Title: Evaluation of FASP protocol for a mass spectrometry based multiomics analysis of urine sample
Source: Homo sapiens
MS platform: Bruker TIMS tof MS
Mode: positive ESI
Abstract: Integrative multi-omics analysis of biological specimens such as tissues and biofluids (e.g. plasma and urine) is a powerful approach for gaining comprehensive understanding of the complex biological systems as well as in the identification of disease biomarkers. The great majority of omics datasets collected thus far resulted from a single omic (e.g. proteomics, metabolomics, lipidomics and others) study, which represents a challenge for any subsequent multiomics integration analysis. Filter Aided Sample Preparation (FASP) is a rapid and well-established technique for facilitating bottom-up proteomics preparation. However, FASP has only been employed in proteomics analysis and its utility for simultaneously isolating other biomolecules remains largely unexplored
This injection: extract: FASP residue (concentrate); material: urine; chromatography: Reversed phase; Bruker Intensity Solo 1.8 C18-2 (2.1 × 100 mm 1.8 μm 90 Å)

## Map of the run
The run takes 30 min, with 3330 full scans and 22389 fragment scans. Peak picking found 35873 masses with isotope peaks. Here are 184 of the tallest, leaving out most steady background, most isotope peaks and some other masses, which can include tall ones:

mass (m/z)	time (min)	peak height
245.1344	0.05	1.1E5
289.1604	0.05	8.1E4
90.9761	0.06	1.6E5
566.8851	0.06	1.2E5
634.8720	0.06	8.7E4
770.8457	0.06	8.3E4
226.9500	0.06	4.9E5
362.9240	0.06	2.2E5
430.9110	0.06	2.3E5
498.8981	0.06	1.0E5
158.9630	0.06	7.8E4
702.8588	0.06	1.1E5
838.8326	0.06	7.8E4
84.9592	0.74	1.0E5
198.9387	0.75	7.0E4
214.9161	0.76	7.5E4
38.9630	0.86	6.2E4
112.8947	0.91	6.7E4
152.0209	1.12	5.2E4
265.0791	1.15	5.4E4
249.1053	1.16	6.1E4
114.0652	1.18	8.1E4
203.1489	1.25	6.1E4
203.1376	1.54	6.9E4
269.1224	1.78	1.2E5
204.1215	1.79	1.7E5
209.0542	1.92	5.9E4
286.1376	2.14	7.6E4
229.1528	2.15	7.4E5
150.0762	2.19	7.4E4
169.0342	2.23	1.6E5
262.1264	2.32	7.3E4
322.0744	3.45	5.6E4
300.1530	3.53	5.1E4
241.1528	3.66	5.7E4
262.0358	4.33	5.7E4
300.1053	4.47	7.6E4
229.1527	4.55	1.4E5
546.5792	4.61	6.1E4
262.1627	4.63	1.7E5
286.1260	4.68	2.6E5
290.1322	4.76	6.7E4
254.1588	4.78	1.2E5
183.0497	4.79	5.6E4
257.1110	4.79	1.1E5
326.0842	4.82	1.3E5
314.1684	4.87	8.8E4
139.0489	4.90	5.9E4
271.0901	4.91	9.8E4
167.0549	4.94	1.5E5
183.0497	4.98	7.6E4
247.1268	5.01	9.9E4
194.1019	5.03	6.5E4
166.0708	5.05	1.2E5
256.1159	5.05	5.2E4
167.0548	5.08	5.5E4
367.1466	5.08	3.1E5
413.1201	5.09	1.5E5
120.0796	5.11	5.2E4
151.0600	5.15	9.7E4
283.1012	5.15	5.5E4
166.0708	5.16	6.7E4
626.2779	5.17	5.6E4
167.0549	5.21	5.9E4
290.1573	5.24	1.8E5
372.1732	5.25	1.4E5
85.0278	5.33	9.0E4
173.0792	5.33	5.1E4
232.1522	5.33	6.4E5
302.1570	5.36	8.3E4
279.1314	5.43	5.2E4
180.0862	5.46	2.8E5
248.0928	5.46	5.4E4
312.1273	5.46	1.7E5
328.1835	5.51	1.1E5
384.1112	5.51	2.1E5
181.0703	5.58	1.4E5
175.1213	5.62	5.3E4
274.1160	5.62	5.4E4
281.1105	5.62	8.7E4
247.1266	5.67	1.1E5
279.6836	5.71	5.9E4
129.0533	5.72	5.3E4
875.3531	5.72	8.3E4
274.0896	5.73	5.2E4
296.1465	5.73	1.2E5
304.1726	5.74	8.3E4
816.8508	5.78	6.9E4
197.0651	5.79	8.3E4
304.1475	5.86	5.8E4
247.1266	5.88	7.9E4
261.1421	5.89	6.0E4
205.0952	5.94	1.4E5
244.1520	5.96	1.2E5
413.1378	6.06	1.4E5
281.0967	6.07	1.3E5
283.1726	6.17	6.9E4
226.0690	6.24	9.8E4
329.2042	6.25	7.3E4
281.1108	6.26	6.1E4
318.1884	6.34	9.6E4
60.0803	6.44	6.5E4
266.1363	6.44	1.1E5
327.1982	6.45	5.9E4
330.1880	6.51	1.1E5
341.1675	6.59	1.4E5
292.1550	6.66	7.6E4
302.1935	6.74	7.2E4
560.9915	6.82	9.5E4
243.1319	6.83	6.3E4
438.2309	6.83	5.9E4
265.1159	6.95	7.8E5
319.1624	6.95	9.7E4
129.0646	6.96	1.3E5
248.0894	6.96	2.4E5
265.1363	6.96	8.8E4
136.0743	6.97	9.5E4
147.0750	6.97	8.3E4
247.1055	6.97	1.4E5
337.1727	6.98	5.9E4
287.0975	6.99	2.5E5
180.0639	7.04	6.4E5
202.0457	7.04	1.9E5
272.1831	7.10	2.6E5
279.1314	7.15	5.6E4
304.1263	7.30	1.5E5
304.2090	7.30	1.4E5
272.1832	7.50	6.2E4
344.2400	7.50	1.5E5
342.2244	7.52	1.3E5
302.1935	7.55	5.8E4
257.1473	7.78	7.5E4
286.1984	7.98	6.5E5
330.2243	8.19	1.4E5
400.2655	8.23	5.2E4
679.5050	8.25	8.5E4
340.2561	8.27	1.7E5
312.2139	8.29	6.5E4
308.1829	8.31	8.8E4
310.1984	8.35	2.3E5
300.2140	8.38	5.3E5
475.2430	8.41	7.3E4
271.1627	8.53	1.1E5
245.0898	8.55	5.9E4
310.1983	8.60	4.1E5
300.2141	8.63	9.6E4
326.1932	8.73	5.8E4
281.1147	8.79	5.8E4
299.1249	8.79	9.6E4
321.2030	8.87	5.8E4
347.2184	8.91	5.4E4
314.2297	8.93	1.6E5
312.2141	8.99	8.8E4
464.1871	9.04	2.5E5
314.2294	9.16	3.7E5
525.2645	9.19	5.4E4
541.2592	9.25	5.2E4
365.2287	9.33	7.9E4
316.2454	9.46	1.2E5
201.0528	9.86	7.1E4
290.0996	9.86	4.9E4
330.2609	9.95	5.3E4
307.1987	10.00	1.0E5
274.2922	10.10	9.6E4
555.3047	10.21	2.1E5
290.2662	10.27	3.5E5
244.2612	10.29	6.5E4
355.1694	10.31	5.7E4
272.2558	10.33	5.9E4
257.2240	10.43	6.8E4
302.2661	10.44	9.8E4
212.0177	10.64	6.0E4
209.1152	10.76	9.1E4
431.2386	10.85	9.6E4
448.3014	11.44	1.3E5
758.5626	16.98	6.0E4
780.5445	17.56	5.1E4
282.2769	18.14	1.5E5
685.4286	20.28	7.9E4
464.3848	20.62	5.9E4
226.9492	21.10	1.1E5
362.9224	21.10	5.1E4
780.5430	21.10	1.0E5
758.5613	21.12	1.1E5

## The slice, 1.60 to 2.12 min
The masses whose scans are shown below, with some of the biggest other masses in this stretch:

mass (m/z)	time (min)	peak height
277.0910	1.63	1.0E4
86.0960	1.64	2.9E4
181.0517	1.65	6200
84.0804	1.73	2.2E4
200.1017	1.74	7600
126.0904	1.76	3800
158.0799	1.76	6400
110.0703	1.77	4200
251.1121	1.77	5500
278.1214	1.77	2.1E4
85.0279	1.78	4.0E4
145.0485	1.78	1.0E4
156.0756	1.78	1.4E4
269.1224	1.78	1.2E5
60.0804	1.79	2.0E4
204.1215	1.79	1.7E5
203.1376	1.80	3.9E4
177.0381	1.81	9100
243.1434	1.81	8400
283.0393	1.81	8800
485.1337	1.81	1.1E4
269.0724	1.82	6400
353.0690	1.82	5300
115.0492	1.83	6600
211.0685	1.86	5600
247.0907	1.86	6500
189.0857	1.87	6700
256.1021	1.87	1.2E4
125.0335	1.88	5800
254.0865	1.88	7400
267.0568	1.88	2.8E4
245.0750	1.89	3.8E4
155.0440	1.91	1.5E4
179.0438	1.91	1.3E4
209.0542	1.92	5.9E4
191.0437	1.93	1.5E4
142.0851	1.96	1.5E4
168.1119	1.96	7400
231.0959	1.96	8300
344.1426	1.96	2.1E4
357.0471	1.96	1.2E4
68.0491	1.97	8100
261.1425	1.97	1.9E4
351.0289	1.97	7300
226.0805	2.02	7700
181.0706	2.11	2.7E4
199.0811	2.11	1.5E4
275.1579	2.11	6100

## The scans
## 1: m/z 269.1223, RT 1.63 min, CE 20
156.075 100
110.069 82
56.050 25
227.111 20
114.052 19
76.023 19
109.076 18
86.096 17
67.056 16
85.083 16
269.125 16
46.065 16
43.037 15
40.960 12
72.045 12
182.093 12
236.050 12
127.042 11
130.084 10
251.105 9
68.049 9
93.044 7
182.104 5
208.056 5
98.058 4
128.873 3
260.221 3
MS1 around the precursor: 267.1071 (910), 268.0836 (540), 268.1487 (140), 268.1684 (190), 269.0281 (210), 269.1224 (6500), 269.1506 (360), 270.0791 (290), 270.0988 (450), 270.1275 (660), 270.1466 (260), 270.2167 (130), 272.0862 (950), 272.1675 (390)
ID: [M+H]+ of C11H16N4O4; a weak lead is N-Acetyl-L-carnosine, CC(=O)NCCC(=O)NC(Cc1cnc[nH]1)C(=O)O or something close to it. Confidence 0.57. Likely class: Carboxylic acids and derivatives.
Peak formulas, by exact mass:
46.065 = C2H8N+
68.049 = C4H6N+
72.045 = C3H6NO+
86.096 = C5H12N+
93.044 = C5H5N2+
109.076 = C6H9N2+
156.075 = C6H10N3O2+
227.111 = C9H15N4O3+ (loss of C2H2O)
269.125 = C11H17N4O4+ precursor
Candidates for C11H16N4O4 [M+H]+, with the chance of each:
N-Acetyl-L-carnosine, CC(=O)NCCC(=O)NC(Cc1cnc[nH]1)C(=O)O (41%)
something else (59%)

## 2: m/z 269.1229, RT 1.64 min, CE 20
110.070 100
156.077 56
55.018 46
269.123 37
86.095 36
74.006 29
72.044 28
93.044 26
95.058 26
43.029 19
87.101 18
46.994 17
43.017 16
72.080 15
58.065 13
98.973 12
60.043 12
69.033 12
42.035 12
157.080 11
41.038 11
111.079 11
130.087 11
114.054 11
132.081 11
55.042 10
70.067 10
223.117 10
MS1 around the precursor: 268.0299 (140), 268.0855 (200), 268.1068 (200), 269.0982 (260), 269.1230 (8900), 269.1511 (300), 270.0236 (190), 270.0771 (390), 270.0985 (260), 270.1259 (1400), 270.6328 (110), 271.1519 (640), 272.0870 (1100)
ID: [M+H]+ of C11H16N4O4; best candidate, uncertain: N-Acetyl-L-carnosine, CC(=O)NCCC(=O)NC(Cc1cnc[nH]1)C(=O)O. This scan alone may not settle the call. Confidence 0.69.
Peak formulas, by exact mass:
41.038 = C3H5+
43.017 = C2H3O+
55.018 = C3H3O+
58.065 = C3H8N+
69.033 = C4H5O+
72.044 = C3H6NO+
72.080 = C4H10N+
86.095 = C5H12N+
93.044 = C5H5N2+
110.070 = C5H8N3+
111.079 = C7H11O+
114.054 = C5H8NO2+
223.117 = C10H15N4O2+ (loss of CH2O2)
269.123 = C11H17N4O4+ precursor
Candidates for C11H16N4O4 [M+H]+, with the chance of each:
N-Acetyl-L-carnosine, CC(=O)NCCC(=O)NC(Cc1cnc[nH]1)C(=O)O (69%)
something else (31%)

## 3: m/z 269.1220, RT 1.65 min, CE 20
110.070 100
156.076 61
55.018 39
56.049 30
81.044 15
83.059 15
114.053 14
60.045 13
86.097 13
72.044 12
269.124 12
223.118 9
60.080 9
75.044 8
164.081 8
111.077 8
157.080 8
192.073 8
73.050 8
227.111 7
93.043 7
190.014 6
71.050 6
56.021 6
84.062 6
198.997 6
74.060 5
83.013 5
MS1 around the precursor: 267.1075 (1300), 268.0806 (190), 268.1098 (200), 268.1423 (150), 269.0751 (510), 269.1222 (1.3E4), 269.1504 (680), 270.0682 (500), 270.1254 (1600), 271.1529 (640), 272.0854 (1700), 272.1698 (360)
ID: [M+H]+ of C11H16N4O4; best candidate, uncertain: N-Acetyl-L-carnosine, CC(=O)NCCC(=O)NC(Cc1cnc[nH]1)C(=O)O. Confidence 0.58.
Peak formulas, by exact mass:
55.018 = C3H3O+
56.049 = C3H6N+
60.045 = C2H6NO+
60.080 = C3H10N+
72.044 = C3H6NO+
74.060 = C3H8NO+
75.044 = C3H7O2+
81.044 = C4H5N2+
83.059 = C4H7N2+
93.043 = C5H5N2+
110.070 = C5H8N3+
156.076 = C6H10N3O2+
164.081 = C8H10N3O+
223.118 = C10H15N4O2+ (loss of CH2O2)
227.111 = C9H15N4O3+ (loss of C2H2O)
269.124 = C11H17N4O4+ precursor
Candidates for C11H16N4O4 [M+H]+, with the chance of each:
N-Acetyl-L-carnosine, CC(=O)NCCC(=O)NC(Cc1cnc[nH]1)C(=O)O (58%)
something else (42%)

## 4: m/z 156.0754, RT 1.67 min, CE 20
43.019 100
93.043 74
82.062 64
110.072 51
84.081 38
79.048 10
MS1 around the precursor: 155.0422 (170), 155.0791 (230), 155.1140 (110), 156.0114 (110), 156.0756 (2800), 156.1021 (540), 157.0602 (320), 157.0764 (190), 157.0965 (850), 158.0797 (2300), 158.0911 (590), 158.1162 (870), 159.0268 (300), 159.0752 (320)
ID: Elutes with scan 3, whose fragments include this mass, so it may be a piece broken off in the ion source. Going by this scan only: Best ion formula, uncertain: C6H10N3O2+.

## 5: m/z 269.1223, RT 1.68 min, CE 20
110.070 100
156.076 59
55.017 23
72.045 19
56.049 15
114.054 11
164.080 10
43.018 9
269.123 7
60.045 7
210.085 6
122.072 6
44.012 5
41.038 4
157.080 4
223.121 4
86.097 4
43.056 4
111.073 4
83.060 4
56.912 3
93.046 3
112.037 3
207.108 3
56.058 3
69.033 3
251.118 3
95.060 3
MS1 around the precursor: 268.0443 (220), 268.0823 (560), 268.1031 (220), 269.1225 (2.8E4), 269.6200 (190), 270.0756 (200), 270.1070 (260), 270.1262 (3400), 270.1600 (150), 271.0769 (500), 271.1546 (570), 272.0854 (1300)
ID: [M+H]+ of C11H16N4O4. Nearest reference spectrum N-Acetyl-L-carnosine, CC(=O)NCCC(=O)NC(Cc1cnc[nH]1)C(=O)O; the fit is partial, so an isomer is as likely.
Peak formulas, by exact mass:
43.018 = C2H3O+
55.017 = C3H3O+
56.049 = C3H6N+
83.060 = C4H7N2+
95.060 = C5H7N2+
110.070 = C5H8N3+
114.054 = C5H8NO2+
156.076 = C6H10N3O2+
164.080 = C8H10N3O+
210.085 = C9H12N3O3+ (loss of C2H5NO)
269.123 = C11H17N4O4+ precursor

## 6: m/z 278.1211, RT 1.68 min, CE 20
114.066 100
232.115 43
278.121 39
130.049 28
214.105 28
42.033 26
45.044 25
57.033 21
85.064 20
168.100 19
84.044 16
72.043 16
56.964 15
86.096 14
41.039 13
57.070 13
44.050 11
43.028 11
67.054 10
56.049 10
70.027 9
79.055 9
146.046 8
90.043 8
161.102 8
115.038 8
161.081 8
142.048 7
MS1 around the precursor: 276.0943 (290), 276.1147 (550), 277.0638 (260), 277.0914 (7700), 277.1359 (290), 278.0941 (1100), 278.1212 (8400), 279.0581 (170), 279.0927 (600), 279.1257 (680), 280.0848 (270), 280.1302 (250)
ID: C11H20NO7+; most likely C11H19NO7 as [M+H]+. No structure assigned. This scan alone may not settle the call. Confidence 0.92.
Peak formulas, by exact mass:
41.039 = C3H5+
42.033 = C2H4N+
44.050 = C2H6N+
56.049 = C3H6N+
57.033 = C3H5O+
57.070 = C4H9+
67.054 = C5H7+
70.027 = C3H4NO+
84.044 = C4H6NO+
85.064 = C5H9O+
86.096 = C5H12N+
115.038 = C5H7O3+
130.049 = C5H8NO3+
142.048 = C6H8NO3+
161.081 = C7H13O4+
214.105 = C10H16NO4+ (loss of CH2O2 + H2O)
278.121 = C11H20NO7+ precursor

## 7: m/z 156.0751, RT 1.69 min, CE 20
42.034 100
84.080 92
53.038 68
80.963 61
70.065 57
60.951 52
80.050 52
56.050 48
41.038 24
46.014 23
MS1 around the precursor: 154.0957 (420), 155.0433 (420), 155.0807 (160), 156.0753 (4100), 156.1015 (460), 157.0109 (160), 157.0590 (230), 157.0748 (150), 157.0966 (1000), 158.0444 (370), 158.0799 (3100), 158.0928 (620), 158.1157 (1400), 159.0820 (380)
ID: Comes out with scan 3, whose fragments include this mass, so it may be a piece broken off in the ion source. From this scan alone: Ion formula C6H10N3O2+; adduct and structure open. Confidence 1.00.
Peak formulas, by exact mass:
41.038 = C3H5+
42.034 = C2H4N+
53.038 = C4H5+
70.065 = C4H8N+ (loss of C2H2N2O2)
84.080 = C5H10N+ (loss of CN2O2)

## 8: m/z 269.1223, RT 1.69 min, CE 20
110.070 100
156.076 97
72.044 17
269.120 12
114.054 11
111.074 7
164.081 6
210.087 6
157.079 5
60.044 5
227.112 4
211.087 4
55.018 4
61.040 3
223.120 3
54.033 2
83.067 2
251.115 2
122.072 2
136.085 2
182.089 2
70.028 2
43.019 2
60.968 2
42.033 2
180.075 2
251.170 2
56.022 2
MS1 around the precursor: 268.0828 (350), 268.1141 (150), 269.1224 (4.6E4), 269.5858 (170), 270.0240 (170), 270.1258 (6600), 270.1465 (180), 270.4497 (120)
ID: C11H16N4O4, seen as [M+H]+. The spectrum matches N-Acetyl-L-carnosine, CC(=O)NCCC(=O)NC(Cc1cnc[nH]1)C(=O)O (MSI level 2). Stereochemistry is not determined.
Peak formulas, by exact mass:
55.018 = C3H3O+
60.044 = C2H6NO+
72.044 = C3H6NO+
110.070 = C5H8N3+ histidine immonium
114.054 = C5H8NO2+ from *C(=O)CCNC(C)=O
156.076 = C6H10N3O2+ from *NC(Cc1cnc[nH]1)C(=O)O
164.081 = C8H10N3O+
180.075 = C8H10N3O2+ (loss of C3H7NO2)
227.112 = C9H15N4O3+ (loss of C2H2O)
269.120 = C11H17N4O4+ precursor

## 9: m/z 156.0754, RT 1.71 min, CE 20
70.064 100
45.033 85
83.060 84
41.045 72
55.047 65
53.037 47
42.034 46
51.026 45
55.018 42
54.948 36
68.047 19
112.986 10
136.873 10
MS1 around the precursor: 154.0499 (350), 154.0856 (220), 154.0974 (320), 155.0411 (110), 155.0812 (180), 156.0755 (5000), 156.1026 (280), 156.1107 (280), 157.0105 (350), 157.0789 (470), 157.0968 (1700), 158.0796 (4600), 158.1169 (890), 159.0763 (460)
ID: Comes out with scan 8, whose fragments include this mass, so it may be a piece broken off in the ion source. From this scan alone: Ion formula C6H10N3O2+; adduct and structure open. Confidence 0.91.
Peak formulas, by exact mass:
42.034 = C2H4N+
45.033 = C2H5O+
55.018 = C3H3O+
70.064 = C4H8N+ (loss of C2H2N2O2)
83.060 = C4H7N2+ (loss of C2H3NO2)

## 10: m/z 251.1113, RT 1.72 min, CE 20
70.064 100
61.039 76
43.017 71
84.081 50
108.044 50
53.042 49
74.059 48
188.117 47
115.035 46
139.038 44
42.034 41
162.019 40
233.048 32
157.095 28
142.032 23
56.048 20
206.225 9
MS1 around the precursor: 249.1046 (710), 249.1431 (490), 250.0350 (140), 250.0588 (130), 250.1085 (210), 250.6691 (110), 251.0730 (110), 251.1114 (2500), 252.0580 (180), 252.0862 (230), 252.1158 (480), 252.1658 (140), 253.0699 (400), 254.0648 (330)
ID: Ion formula C11H15N4O3+; adduct and structure open. Another ion of the same compound would help confirm this. Confidence 0.92.
Peak formulas, by exact mass:
42.034 = C2H4N+
43.017 = C2H3O+
56.048 = C3H6N+
70.064 = C4H8N+
74.059 = C3H8NO+
108.044 = C6H6NO+
139.038 = C7H7O3+
157.095 = C7H13N2O2+ (loss of C4H2N2O)

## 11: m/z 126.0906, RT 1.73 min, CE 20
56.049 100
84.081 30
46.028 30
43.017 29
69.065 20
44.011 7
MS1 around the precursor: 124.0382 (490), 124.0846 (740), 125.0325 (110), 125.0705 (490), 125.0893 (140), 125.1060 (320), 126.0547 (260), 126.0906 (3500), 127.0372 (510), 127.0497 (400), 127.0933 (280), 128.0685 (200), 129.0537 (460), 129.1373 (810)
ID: Ion formula C7H12NO+; adduct and structure open. This scan alone may not settle the call. Confidence 0.93.
Peak formulas, by exact mass:
43.017 = C2H3O+ (loss of C5H9N)
46.028 = CH4NO+ (loss of C6H8)
56.049 = C3H6N+ (loss of C4H6O)
84.081 = C5H10N+ (loss of C2H2O)

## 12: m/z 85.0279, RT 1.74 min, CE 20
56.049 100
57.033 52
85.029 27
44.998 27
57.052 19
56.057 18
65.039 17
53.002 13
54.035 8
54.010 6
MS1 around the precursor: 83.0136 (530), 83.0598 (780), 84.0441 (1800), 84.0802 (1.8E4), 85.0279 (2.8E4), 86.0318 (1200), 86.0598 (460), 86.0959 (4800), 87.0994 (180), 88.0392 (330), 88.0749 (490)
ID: Ion formula C4H5O2+; adduct and structure open. Possibly formed in the source. Some main peaks are unassigned, so the spectrum may be mixed.

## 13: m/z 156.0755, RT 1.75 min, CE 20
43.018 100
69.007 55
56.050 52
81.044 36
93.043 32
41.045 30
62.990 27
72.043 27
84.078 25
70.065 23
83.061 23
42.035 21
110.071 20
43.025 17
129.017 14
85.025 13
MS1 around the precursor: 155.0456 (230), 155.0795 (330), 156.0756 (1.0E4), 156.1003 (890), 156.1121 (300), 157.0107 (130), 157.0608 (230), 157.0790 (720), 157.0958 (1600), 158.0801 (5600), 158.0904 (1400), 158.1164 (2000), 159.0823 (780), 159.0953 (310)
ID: Elutes with scan 8, whose fragments include this mass, so it may be a piece formed before the scan. Without that clue: Best ion formula, uncertain: C6H10N3O2+.

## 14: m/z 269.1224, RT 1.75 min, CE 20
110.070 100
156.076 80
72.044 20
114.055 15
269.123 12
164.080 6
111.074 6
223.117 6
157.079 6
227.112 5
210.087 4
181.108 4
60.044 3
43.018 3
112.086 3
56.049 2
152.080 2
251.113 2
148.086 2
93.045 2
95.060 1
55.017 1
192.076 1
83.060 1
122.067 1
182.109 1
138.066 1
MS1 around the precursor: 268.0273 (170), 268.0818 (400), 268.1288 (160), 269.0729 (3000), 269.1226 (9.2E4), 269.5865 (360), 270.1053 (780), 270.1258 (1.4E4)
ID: Level 2: N-Acetyl-L-carnosine | C11H16N4O4 | [M+H]+ | CC(=O)NCCC(=O)NC(Cc1cnc[nH]1)C(=O)O Stereochemistry is not determined.
Peak formulas, by exact mass:
55.017 = C3H3O+
60.044 = C2H6NO+
72.044 = C3H6NO+
83.060 = C4H7N2+ from *Cc1cnc[nH]1
93.045 = C5H5N2+
95.060 = C5H7N2+
110.070 = C5H8N3+ histidine immonium
114.055 = C5H8NO2+ from *C(=O)CCNC(C)=O
156.076 = C6H10N3O2+ from *NC(Cc1cnc[nH]1)C(=O)O
164.080 = C8H10N3O+
181.108 = C8H13N4O+ (loss of C3H4O3)
192.076 = C9H10N3O2+ (loss of C2H7NO2)
223.117 = C10H15N4O2+ (loss of CH2O2)
227.112 = C9H15N4O3+ (loss of C2H2O)
251.113 = C11H15N4O3+ (loss of H2O)
269.123 = C11H17N4O4+ precursor

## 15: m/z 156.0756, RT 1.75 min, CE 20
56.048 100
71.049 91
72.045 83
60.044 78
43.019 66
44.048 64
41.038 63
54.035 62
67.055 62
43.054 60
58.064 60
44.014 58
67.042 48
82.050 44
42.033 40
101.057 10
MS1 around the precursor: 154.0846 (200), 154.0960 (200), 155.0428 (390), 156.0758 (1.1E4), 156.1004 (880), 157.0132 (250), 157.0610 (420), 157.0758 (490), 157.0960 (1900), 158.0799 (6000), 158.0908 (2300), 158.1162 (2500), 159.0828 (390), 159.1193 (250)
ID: Appears at about the same time as scan 8, which has this ion among its fragments, so it may be a piece broken off in the ion source. From this scan alone: Ion formula C6H10N3O2+; adduct and structure open. This scan alone may not settle the call. Confidence 0.96.
Peak formulas, by exact mass:
41.038 = C3H5+
42.033 = C2H4N+
43.019 = C2H3O+
43.054 = C3H7+
56.048 = C3H6N+
58.064 = C3H8N+ (loss of C3H2N2O2)
60.044 = C2H6NO+ (loss of C4H4N2O)
67.055 = C5H7+ (loss of CH3N3O2)
71.049 = C4H7O+ (loss of C2H3N3O)
72.045 = C3H6NO+ (loss of C3H4N2O)
Candidates for C6H9N3O2 [M+H]+, with the chance of each:
medazomide, CN1N=C(C(N)=O)CCC1=O (35%)
something else (65%)

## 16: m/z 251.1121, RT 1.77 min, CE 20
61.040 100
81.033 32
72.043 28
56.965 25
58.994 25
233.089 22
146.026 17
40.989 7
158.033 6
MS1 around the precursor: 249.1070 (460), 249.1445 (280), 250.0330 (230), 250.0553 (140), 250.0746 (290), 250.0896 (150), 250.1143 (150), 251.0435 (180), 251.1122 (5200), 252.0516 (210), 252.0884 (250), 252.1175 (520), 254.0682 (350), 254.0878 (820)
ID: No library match. Tentative formulas, best first: C11H15N4O3+ 0.26.

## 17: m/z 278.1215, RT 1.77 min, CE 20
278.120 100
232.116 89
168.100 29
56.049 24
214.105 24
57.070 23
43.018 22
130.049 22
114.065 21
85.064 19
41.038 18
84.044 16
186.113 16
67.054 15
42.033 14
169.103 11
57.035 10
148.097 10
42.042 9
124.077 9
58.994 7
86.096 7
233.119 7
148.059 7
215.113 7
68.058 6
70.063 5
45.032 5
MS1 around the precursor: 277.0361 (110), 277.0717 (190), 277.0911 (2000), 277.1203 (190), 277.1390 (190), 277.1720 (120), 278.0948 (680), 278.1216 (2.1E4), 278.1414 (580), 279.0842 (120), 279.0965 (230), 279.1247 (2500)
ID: C11H20NO7+; most likely C11H19NO7 as [M+H]+. No structure assigned. This scan alone may not settle the call. Confidence 0.91.
Peak formulas, by exact mass:
41.038 = C3H5+
42.033 = C2H4N+
43.018 = C2H3O+
45.032 = C2H5O+
56.049 = C3H6N+
57.070 = C4H9+
67.054 = C5H7+
84.044 = C4H6NO+
85.064 = C5H9O+
86.096 = C5H12N+
130.049 = C5H8NO3+
148.059 = C5H10NO4+
148.097 = C6H14NO3+
168.100 = C9H14NO2+
214.105 = C10H16NO4+ (loss of CH2O2 + H2O)
232.116 = C10H18NO5+ (loss of CH2O2)
278.120 = C11H20NO7+ precursor

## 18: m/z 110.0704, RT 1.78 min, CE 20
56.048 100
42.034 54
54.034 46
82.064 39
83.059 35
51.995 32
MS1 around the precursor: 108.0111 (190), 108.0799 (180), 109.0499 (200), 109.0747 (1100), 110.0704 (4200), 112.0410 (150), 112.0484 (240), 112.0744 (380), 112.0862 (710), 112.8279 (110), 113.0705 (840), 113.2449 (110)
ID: Comes out with scan 8, whose fragments include this mass, so it may be a piece broken off in the ion source. Going by this scan only: Ion formula C5H8N3+; adduct and structure open. Possibly formed in the source. Confidence 0.95.
Peak formulas, by exact mass:
42.034 = C2H4N+ (loss of C3H4N2)
54.034 = C3H4N+ (loss of C2H4N2)
56.048 = C3H6N+ (loss of C2H2N2)
83.059 = C4H7N2+ (loss of HCN)

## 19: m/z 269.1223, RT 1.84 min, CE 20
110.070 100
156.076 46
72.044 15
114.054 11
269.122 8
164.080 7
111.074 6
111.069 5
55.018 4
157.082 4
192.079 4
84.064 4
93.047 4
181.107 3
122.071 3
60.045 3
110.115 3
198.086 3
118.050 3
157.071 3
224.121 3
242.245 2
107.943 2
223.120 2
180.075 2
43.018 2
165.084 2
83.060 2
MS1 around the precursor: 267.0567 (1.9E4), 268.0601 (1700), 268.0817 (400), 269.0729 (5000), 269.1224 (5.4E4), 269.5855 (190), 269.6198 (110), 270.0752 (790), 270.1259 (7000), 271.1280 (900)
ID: Level 2: N-Acetyl-L-carnosine | C11H16N4O4 | [M+H]+ | CC(=O)NCCC(=O)NC(Cc1cnc[nH]1)C(=O)O.
Peak formulas, by exact mass:
43.018 = C2H3O+
72.044 = C3H6NO+
83.060 = C4H7N2+ from *Cc1cnc[nH]1
110.070 = C5H8N3+ histidine immonium
114.054 = C5H8NO2+ from *C(=O)CCNC(C)=O
122.071 = C6H8N3+
156.076 = C6H10N3O2+ from *NC(Cc1cnc[nH]1)C(=O)O
164.080 = C8H10N3O+
181.107 = C8H13N4O+ (loss of C3H4O3)
269.122 = C11H17N4O4+ precursor

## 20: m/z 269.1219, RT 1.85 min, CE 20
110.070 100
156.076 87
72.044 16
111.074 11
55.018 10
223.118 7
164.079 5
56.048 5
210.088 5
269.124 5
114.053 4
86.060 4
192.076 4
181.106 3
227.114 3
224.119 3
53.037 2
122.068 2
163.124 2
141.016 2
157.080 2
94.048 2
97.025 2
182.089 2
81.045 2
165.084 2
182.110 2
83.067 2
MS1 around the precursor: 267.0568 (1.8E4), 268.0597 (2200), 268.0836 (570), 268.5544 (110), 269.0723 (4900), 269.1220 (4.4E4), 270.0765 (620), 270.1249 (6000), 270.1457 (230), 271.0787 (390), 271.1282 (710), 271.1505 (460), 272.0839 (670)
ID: [M+H]+ of C11H16N4O4. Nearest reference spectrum N-Acetyl-L-carnosine, CC(=O)NCCC(=O)NC(Cc1cnc[nH]1)C(=O)O; the fit is partial, so an isomer is as likely.
Peak formulas, by exact mass:
55.018 = C3H3O+
72.044 = C3H6NO+
110.070 = C5H8N3+
156.076 = C6H10N3O2+
181.106 = C8H13N4O+ (loss of C3H4O3)
223.118 = C10H15N4O2+ (loss of CH2O2)
269.124 = C11H17N4O4+ precursor

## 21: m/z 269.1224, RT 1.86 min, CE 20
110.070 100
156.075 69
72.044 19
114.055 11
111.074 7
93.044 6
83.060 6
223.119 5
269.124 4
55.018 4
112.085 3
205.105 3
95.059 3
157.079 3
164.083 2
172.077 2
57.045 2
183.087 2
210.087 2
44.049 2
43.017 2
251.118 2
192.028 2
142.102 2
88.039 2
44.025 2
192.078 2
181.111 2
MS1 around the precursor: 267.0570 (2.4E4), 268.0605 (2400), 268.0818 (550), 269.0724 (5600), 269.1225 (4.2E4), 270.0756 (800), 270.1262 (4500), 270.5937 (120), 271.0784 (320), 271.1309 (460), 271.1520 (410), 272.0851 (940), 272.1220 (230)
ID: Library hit: N-Acetyl-L-carnosine; C11H16N4O4; [M+H]+; CC(=O)NCCC(=O)NC(Cc1cnc[nH]1)C(=O)O.
Peak formulas, by exact mass:
43.017 = C2H3O+
55.018 = C3H3O+
72.044 = C3H6NO+
83.060 = C4H7N2+ from *Cc1cnc[nH]1
93.044 = C5H5N2+
95.059 = C5H7N2+
110.070 = C5H8N3+ histidine immonium
112.085 = C5H10N3+
114.055 = C5H8NO2+ from *C(=O)CCNC(C)=O
156.075 = C6H10N3O2+ from *NC(Cc1cnc[nH]1)C(=O)O
269.124 = C11H17N4O4+ precursor

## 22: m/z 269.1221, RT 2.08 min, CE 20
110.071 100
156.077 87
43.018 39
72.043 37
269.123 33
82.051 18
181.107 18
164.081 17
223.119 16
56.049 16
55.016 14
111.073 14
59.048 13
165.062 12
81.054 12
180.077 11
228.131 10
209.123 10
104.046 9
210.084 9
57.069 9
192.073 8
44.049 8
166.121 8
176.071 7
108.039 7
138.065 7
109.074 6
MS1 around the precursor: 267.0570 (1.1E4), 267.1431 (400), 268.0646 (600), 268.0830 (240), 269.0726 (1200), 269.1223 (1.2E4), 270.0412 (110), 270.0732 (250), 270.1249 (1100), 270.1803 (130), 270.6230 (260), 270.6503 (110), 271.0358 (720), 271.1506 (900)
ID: [M+H]+ of C11H16N4O4; best candidate, uncertain: N-Acetyl-L-carnosine, CC(=O)NCCC(=O)NC(Cc1cnc[nH]1)C(=O)O. Confidence 0.57.
Peak formulas, by exact mass:
43.018 = C2H3O+
44.049 = C2H6N+
56.049 = C3H6N+
57.069 = C4H9+
59.048 = C3H7O+
72.043 = C3H6NO+
109.074 = C6H9N2+
110.071 = C5H8N3+
138.065 = C6H8N3O+
164.081 = C8H10N3O+
166.121 = C10H16NO+
181.107 = C8H13N4O+ (loss of C3H4O3)
269.123 = C11H17N4O4+ precursor
Candidates for C11H16N4O4 [M+H]+, with the chance of each:
N-Acetyl-L-carnosine, CC(=O)NCCC(=O)NC(Cc1cnc[nH]1)C(=O)O (57%)
something else (43%)

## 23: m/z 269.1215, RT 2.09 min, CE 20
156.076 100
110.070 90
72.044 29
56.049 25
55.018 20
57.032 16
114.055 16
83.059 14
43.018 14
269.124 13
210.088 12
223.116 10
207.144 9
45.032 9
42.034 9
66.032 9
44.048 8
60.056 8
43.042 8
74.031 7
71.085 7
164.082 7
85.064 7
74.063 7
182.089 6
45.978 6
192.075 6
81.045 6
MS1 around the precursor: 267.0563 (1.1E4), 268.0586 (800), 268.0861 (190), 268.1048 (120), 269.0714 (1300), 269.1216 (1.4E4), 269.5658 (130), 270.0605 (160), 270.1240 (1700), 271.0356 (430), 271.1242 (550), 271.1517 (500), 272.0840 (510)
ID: [M+H]+ of C11H16N4O4; best candidate, uncertain: N-Acetyl-L-carnosine, CC(=O)NCCC(=O)NC(Cc1cnc[nH]1)C(=O)O. Confidence 0.58. Likely class: Peptidomimetics.
Peak formulas, by exact mass:
42.034 = C2H4N+
43.018 = C2H3O+
45.032 = C2H5O+
55.018 = C3H3O+
56.049 = C3H6N+
71.085 = C5H11+
72.044 = C3H6NO+
83.059 = C4H7N2+
85.064 = C5H9O+
110.070 = C5H8N3+
114.055 = C5H8NO2+
156.076 = C6H10N3O2+
192.075 = C9H10N3O2+ (loss of C2H7NO2)
269.124 = C11H17N4O4+ precursor
Candidates for C11H16N4O4 [M+H]+, with the chance of each:
N-Acetyl-L-carnosine, CC(=O)NCCC(=O)NC(Cc1cnc[nH]1)C(=O)O (58%)
something else (42%)

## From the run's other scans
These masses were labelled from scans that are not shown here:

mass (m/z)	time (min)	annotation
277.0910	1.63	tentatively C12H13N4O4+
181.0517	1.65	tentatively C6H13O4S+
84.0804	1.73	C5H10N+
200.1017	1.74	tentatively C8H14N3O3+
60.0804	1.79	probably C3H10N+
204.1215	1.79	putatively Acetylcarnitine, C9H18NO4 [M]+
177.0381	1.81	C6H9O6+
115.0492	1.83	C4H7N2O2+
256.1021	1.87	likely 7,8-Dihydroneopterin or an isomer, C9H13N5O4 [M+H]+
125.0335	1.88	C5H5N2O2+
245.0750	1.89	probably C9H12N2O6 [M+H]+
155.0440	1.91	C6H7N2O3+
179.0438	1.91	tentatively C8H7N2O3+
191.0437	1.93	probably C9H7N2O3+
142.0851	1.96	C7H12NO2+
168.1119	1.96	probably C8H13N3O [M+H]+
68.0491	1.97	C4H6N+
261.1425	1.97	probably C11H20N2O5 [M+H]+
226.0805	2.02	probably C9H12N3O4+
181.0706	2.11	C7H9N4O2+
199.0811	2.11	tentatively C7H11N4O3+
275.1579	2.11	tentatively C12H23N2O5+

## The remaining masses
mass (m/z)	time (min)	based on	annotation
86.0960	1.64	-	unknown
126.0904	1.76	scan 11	probably C7H12NO+
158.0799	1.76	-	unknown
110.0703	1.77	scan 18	C5H8N3+
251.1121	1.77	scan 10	probably C11H15N4O3+
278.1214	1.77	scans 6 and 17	probably C11H19NO7 [M+H]+
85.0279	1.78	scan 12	probably C4H5O2+ (the spectrum may be mixed)
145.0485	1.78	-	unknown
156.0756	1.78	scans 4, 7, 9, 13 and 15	tentatively C6H10N3O2+
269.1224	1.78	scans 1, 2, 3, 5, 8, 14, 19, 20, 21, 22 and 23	putatively N-Acetyl-L-carnosine, C11H16N4O4 [M+H]+
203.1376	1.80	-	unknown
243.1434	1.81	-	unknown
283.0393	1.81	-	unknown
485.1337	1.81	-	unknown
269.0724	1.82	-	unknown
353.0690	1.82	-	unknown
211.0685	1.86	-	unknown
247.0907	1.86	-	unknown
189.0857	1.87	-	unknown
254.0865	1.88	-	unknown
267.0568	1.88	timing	probably [M+Na]+ of the molecule that gives 245.0750 (C9H12N2O6)
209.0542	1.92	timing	probably [M+H-2H2O]+ of the molecule that gives 245.0750 (C9H12N2O6)
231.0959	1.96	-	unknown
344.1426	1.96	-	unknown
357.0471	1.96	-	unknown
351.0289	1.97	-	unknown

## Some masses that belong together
- At 1.89 min, 3 masses probably come from one molecule, C9H12N2O6: 245.0750 [M+H]+, 267.0568 [M+Na]+ and 209.0542 [M+H-2H2O]+.